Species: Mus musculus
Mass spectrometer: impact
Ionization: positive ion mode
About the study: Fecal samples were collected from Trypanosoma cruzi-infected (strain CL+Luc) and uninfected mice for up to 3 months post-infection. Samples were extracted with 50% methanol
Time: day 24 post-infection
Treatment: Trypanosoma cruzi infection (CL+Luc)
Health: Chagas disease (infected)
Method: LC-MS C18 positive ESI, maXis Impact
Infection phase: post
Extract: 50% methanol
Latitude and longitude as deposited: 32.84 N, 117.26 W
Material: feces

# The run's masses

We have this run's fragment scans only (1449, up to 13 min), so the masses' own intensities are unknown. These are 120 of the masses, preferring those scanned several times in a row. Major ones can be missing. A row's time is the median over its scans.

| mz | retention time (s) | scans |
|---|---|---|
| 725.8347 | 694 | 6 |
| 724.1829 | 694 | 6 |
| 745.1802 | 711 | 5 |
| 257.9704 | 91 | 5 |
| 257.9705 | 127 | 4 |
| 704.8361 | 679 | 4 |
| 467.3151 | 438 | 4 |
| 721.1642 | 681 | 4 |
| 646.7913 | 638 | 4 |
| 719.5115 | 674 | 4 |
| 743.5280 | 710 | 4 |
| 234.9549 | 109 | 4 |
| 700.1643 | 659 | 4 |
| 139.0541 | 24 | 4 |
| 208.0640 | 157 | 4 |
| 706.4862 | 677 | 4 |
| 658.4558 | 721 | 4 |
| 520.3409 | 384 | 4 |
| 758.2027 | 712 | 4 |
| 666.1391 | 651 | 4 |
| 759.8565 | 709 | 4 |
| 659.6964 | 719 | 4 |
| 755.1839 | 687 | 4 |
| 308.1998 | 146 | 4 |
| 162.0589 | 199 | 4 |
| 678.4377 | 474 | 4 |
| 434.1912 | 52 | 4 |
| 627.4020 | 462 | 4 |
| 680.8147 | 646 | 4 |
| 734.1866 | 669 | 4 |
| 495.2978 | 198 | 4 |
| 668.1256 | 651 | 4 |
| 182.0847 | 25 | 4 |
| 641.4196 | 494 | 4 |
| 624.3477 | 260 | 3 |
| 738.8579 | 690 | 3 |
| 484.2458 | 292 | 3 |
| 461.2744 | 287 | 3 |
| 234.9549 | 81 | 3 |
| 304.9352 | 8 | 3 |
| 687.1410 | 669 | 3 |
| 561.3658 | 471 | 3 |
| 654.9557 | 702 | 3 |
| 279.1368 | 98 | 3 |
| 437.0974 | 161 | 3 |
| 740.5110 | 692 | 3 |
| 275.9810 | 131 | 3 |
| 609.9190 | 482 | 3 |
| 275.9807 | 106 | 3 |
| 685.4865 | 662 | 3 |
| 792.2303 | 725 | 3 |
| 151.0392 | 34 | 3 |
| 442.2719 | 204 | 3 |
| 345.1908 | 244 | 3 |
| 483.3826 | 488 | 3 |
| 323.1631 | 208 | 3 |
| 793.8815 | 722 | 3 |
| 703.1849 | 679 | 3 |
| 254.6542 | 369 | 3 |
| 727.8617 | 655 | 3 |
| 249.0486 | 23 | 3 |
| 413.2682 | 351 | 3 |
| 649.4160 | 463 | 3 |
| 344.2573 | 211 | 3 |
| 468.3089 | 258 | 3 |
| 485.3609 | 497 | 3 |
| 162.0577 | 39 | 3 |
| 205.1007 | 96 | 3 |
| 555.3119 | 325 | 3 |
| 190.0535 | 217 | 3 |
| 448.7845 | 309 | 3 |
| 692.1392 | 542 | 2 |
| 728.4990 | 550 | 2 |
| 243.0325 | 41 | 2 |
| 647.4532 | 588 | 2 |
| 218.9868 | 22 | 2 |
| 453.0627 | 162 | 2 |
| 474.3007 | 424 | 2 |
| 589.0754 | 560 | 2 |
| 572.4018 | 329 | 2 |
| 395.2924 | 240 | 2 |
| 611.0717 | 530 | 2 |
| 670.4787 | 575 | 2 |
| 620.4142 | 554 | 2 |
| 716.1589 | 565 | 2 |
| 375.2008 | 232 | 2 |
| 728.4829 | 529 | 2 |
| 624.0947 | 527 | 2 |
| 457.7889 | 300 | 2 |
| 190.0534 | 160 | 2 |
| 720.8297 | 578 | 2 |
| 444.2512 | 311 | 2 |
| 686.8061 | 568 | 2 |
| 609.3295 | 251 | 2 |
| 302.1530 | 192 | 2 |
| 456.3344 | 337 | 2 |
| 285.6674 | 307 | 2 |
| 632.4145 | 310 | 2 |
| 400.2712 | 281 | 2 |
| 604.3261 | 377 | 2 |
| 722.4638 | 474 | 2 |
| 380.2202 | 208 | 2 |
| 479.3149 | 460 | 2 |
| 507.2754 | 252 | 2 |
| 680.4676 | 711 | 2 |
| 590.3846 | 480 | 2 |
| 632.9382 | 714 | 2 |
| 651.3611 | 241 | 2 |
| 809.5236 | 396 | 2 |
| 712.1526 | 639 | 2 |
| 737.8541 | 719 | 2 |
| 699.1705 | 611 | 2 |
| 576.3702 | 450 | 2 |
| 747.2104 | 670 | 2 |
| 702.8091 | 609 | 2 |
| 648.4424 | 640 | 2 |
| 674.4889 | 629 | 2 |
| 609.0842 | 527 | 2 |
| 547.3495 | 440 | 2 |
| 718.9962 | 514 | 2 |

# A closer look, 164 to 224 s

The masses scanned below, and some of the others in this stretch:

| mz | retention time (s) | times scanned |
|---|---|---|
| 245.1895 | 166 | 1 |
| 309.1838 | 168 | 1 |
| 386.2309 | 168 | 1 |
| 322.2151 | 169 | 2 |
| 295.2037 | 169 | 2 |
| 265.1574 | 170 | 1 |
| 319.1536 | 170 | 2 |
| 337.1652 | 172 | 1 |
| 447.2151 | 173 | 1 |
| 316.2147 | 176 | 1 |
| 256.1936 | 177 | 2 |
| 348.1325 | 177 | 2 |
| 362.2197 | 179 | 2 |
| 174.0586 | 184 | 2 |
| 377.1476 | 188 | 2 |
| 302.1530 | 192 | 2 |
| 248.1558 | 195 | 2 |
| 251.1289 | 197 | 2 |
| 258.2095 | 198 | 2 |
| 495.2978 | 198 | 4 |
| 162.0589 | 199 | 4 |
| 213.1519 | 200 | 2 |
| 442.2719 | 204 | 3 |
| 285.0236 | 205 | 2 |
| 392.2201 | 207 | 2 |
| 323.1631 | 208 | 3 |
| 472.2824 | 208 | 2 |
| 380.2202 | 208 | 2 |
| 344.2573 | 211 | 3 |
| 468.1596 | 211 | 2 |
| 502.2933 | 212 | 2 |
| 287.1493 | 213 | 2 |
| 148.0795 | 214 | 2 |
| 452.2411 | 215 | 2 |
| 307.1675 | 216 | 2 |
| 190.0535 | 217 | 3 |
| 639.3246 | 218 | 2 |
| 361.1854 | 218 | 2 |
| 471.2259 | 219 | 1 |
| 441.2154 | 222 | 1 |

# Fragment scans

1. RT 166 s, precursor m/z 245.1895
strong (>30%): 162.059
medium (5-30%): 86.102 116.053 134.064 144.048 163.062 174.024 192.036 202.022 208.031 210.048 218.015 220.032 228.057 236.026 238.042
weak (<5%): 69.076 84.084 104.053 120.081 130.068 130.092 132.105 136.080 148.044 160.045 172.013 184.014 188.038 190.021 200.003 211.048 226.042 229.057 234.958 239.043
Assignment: Tentative composition C12H25N2O3+. This scan alone may not settle the call. Much of the strong signal is not assigned to this ion.

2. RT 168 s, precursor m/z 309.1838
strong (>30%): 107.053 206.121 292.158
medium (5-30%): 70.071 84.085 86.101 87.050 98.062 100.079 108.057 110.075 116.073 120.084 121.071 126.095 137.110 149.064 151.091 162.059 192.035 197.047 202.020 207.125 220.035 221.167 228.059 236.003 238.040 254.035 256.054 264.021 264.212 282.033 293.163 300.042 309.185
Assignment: Tentative composition C16H25N2O4+. This scan alone may not settle the call.

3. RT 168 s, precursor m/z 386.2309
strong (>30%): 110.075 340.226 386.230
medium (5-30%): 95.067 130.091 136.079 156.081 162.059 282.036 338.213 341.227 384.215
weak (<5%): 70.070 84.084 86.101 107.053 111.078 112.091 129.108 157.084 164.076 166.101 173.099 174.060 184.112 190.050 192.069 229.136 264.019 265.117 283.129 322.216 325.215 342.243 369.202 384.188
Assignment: Tentative composition C18H32N3O6+. This scan alone may not settle the call.

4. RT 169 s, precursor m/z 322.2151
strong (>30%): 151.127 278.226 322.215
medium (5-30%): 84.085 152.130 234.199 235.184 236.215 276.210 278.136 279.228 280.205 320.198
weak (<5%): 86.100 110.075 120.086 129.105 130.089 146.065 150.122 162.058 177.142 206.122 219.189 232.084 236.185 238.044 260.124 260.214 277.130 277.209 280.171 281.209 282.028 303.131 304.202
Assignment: Losses from the precursor: C2H2O to 280.205, CO2 to 278.226, CH2O2 to 276.210. Formula candidates: C15H33NO4P+, score 0.14. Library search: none.

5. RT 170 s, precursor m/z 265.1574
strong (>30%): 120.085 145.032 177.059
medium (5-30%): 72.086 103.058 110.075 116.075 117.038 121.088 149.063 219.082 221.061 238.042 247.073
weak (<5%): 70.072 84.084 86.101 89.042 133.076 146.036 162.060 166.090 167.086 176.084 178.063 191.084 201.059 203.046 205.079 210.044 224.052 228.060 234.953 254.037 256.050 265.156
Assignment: C14H21N2O3+; most likely C14H20N2O3 as [M+H]+. No structure assigned. Much of the strong signal is not assigned to this ion.

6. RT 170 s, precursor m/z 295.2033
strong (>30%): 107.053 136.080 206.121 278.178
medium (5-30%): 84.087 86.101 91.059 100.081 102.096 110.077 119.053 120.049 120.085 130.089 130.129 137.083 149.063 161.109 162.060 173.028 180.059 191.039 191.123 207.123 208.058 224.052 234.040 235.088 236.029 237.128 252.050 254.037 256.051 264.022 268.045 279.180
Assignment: Losses from the precursor: NH3 to 278.178. No formula scored well. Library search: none.

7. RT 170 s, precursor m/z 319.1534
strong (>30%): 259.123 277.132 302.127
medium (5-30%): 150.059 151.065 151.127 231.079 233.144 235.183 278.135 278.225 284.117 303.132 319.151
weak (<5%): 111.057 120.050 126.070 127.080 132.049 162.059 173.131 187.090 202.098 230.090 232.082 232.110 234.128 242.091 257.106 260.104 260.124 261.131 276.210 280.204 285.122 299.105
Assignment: Tentative composition C14H19N6O3+. Estimated probability 0.77.
Fragment ions:
- 231.079 C12H11N2O3+ (C2H8N4 lost)
- 233.144 C12H17N4O+ (C2H2N2O2 lost)
- 259.123 C13H15N4O2+ (CH4N2O lost)
- 277.132 C13H17N4O3+ (CH2N2 lost)
- 284.117 C14H14N5O2+ (H2O + NH3 lost)
- 302.127 C14H16N5O3+ (NH3 lost)
- 319.151 precursor

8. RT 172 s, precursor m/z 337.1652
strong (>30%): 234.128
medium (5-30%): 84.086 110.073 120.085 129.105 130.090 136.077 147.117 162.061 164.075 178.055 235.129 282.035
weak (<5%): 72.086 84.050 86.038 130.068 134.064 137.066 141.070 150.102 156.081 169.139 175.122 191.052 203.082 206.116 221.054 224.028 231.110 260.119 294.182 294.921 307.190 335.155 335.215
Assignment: Tentative composition C14H21N6O4+. Another ion of the same compound would help confirm this. Estimated probability 0.64.
Fragment ions:
- 110.073 C5H8N3+
- 136.077 C8H10NO+
- 156.081 C11H10N+
- 231.110 C8H15N4O4+
- 234.128 C12H16N3O2+

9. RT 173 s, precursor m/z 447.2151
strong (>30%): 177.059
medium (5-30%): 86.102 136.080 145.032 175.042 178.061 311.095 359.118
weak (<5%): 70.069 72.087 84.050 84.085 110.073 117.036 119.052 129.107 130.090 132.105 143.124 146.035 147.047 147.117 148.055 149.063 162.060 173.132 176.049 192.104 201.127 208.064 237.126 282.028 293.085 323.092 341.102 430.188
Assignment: Formula candidates: C20H35N2O7S+, score 0.15. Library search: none.

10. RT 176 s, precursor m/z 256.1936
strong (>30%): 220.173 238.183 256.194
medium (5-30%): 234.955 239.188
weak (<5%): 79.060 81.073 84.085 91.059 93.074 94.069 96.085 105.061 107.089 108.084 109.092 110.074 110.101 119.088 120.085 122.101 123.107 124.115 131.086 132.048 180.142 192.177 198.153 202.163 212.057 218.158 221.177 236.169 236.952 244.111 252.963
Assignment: C14H26NO3+; most likely C14H25NO3 as [M+H]+. No structure assigned. This scan alone may not settle the call. Estimated probability 0.87.
Fragment ions:
- 220.173 C14H22NO+ (2 H2O lost)
- 238.183 C14H24NO2+ (H2O lost)
- 256.194 precursor

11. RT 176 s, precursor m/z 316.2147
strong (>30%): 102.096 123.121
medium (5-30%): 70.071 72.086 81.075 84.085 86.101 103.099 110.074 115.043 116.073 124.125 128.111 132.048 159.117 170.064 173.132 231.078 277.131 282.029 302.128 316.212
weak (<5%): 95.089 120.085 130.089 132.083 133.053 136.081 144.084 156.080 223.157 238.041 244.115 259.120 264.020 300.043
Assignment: Ion formula C16H30NO5+; adduct and structure open. This scan alone may not settle the call. Much of the strong signal is not assigned to this ion.

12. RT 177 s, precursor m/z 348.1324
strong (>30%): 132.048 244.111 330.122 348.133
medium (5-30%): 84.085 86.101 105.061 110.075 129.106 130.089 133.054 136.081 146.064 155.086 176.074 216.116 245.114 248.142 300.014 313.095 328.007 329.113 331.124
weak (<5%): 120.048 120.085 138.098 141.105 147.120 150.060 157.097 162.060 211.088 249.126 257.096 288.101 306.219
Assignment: Losses from the precursor: H2O to 330.122. No formula scored well. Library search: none.

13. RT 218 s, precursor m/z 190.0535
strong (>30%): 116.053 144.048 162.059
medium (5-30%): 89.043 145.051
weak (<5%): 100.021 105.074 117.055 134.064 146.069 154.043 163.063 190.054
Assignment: Likely metal adduct ion. Estimated probability 0.68.

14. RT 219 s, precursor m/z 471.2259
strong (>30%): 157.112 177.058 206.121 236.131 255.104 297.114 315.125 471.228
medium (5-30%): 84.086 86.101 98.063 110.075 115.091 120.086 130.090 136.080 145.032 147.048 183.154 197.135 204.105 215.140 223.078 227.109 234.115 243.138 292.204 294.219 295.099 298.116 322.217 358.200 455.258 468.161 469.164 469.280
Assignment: C24H31N4O6+; most likely C24H30N4O6 as [M+H]+. No structure assigned. Estimated probability 0.90.
Fragment ions:
- 197.135 C15H17+
- 204.105 C12H14NO2+
- 206.121 C12H16NO2+
- 215.140 C10H19N2O3+
- 223.078 C15H11O2+
- 227.109 C15H15O2+
- 234.115 C13H16NO3+
- 236.131 C13H18NO3+
- 255.104 C16H15O3+
- 292.204 C16H26N3O2+
- 295.099 C18H15O4+
- 297.114 C18H17O4+
- 315.125 C18H19O5+
- 471.228 precursor
Ranked candidates for C24H30N4O6 [M+H]+:
- Cc1oc2c(C)c3oc(=O)c(CCC(=O)NC(CCCNC(=N)N)C(=O)O)c(C)c3cc2c1C (in silico), p=22%
- other, p=78%

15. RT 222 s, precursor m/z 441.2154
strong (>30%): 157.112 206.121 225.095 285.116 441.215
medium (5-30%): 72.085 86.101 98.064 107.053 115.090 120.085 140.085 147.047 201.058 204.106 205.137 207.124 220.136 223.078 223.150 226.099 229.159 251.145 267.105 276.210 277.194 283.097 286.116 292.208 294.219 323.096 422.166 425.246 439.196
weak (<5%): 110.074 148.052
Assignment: Tentative composition C21H30N4NaO5+. Another ion of the same compound would help confirm this. Estimated probability 0.52.
Fragment ions:
- 201.058 C12H9O3+
- 205.137 C12H17N2O+
- 206.121 C12H16NO2+
- 220.136 C13H18NO2+
- 223.078 C15H11O2+
- 223.150 C17H19+
- 276.210 C16H26N3O+
- 286.116 C13H17N3NaO3+
- 292.208 C19H27NNa+
- 441.215 precursor

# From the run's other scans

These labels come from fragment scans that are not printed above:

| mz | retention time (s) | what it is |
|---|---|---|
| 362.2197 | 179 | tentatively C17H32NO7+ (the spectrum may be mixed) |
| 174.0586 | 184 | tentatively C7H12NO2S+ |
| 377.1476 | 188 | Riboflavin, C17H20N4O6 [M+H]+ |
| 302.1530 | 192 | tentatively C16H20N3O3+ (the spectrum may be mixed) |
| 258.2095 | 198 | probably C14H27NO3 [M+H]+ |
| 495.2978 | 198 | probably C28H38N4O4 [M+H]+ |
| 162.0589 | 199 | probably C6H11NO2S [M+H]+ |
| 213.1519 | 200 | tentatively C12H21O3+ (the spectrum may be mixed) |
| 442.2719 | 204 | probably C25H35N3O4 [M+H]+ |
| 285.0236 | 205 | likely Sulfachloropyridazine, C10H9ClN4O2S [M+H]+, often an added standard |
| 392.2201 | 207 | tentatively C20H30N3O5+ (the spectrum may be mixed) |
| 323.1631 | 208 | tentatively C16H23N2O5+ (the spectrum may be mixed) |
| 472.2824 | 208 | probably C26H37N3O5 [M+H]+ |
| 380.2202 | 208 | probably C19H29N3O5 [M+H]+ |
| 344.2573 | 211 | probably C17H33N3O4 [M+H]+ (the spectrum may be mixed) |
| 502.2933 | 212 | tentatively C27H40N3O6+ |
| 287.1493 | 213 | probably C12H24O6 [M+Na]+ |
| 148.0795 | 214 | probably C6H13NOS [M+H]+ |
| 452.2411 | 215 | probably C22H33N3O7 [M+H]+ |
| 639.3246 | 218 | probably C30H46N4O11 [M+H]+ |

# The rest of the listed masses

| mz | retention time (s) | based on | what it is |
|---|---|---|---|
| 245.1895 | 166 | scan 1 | tentatively C12H25N2O3+ (the spectrum may be mixed) |
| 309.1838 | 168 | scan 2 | tentatively C16H25N2O4+ |
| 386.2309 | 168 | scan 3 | tentatively C18H32N3O6+ |
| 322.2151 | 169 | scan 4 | not assigned |
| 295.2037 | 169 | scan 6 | not assigned |
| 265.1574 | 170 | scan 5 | probably C14H20N2O3 [M+H]+ (the spectrum may be mixed) |
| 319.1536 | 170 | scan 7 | tentatively C14H19N6O3+ |
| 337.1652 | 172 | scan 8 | tentatively C14H21N6O4+ |
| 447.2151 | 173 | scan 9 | not assigned |
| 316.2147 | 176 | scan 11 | probably C16H30NO5+ (the spectrum may be mixed) |
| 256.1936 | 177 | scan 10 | probably C14H25NO3 [M+H]+ |
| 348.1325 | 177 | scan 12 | not assigned |
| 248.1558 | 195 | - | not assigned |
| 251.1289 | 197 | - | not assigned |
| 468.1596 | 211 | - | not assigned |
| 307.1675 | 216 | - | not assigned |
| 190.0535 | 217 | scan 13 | probably a metal adduct ion |
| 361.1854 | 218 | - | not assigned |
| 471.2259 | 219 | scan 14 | probably C24H30N4O6 [M+H]+ |
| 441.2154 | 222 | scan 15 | tentatively C21H30N4NaO5+ |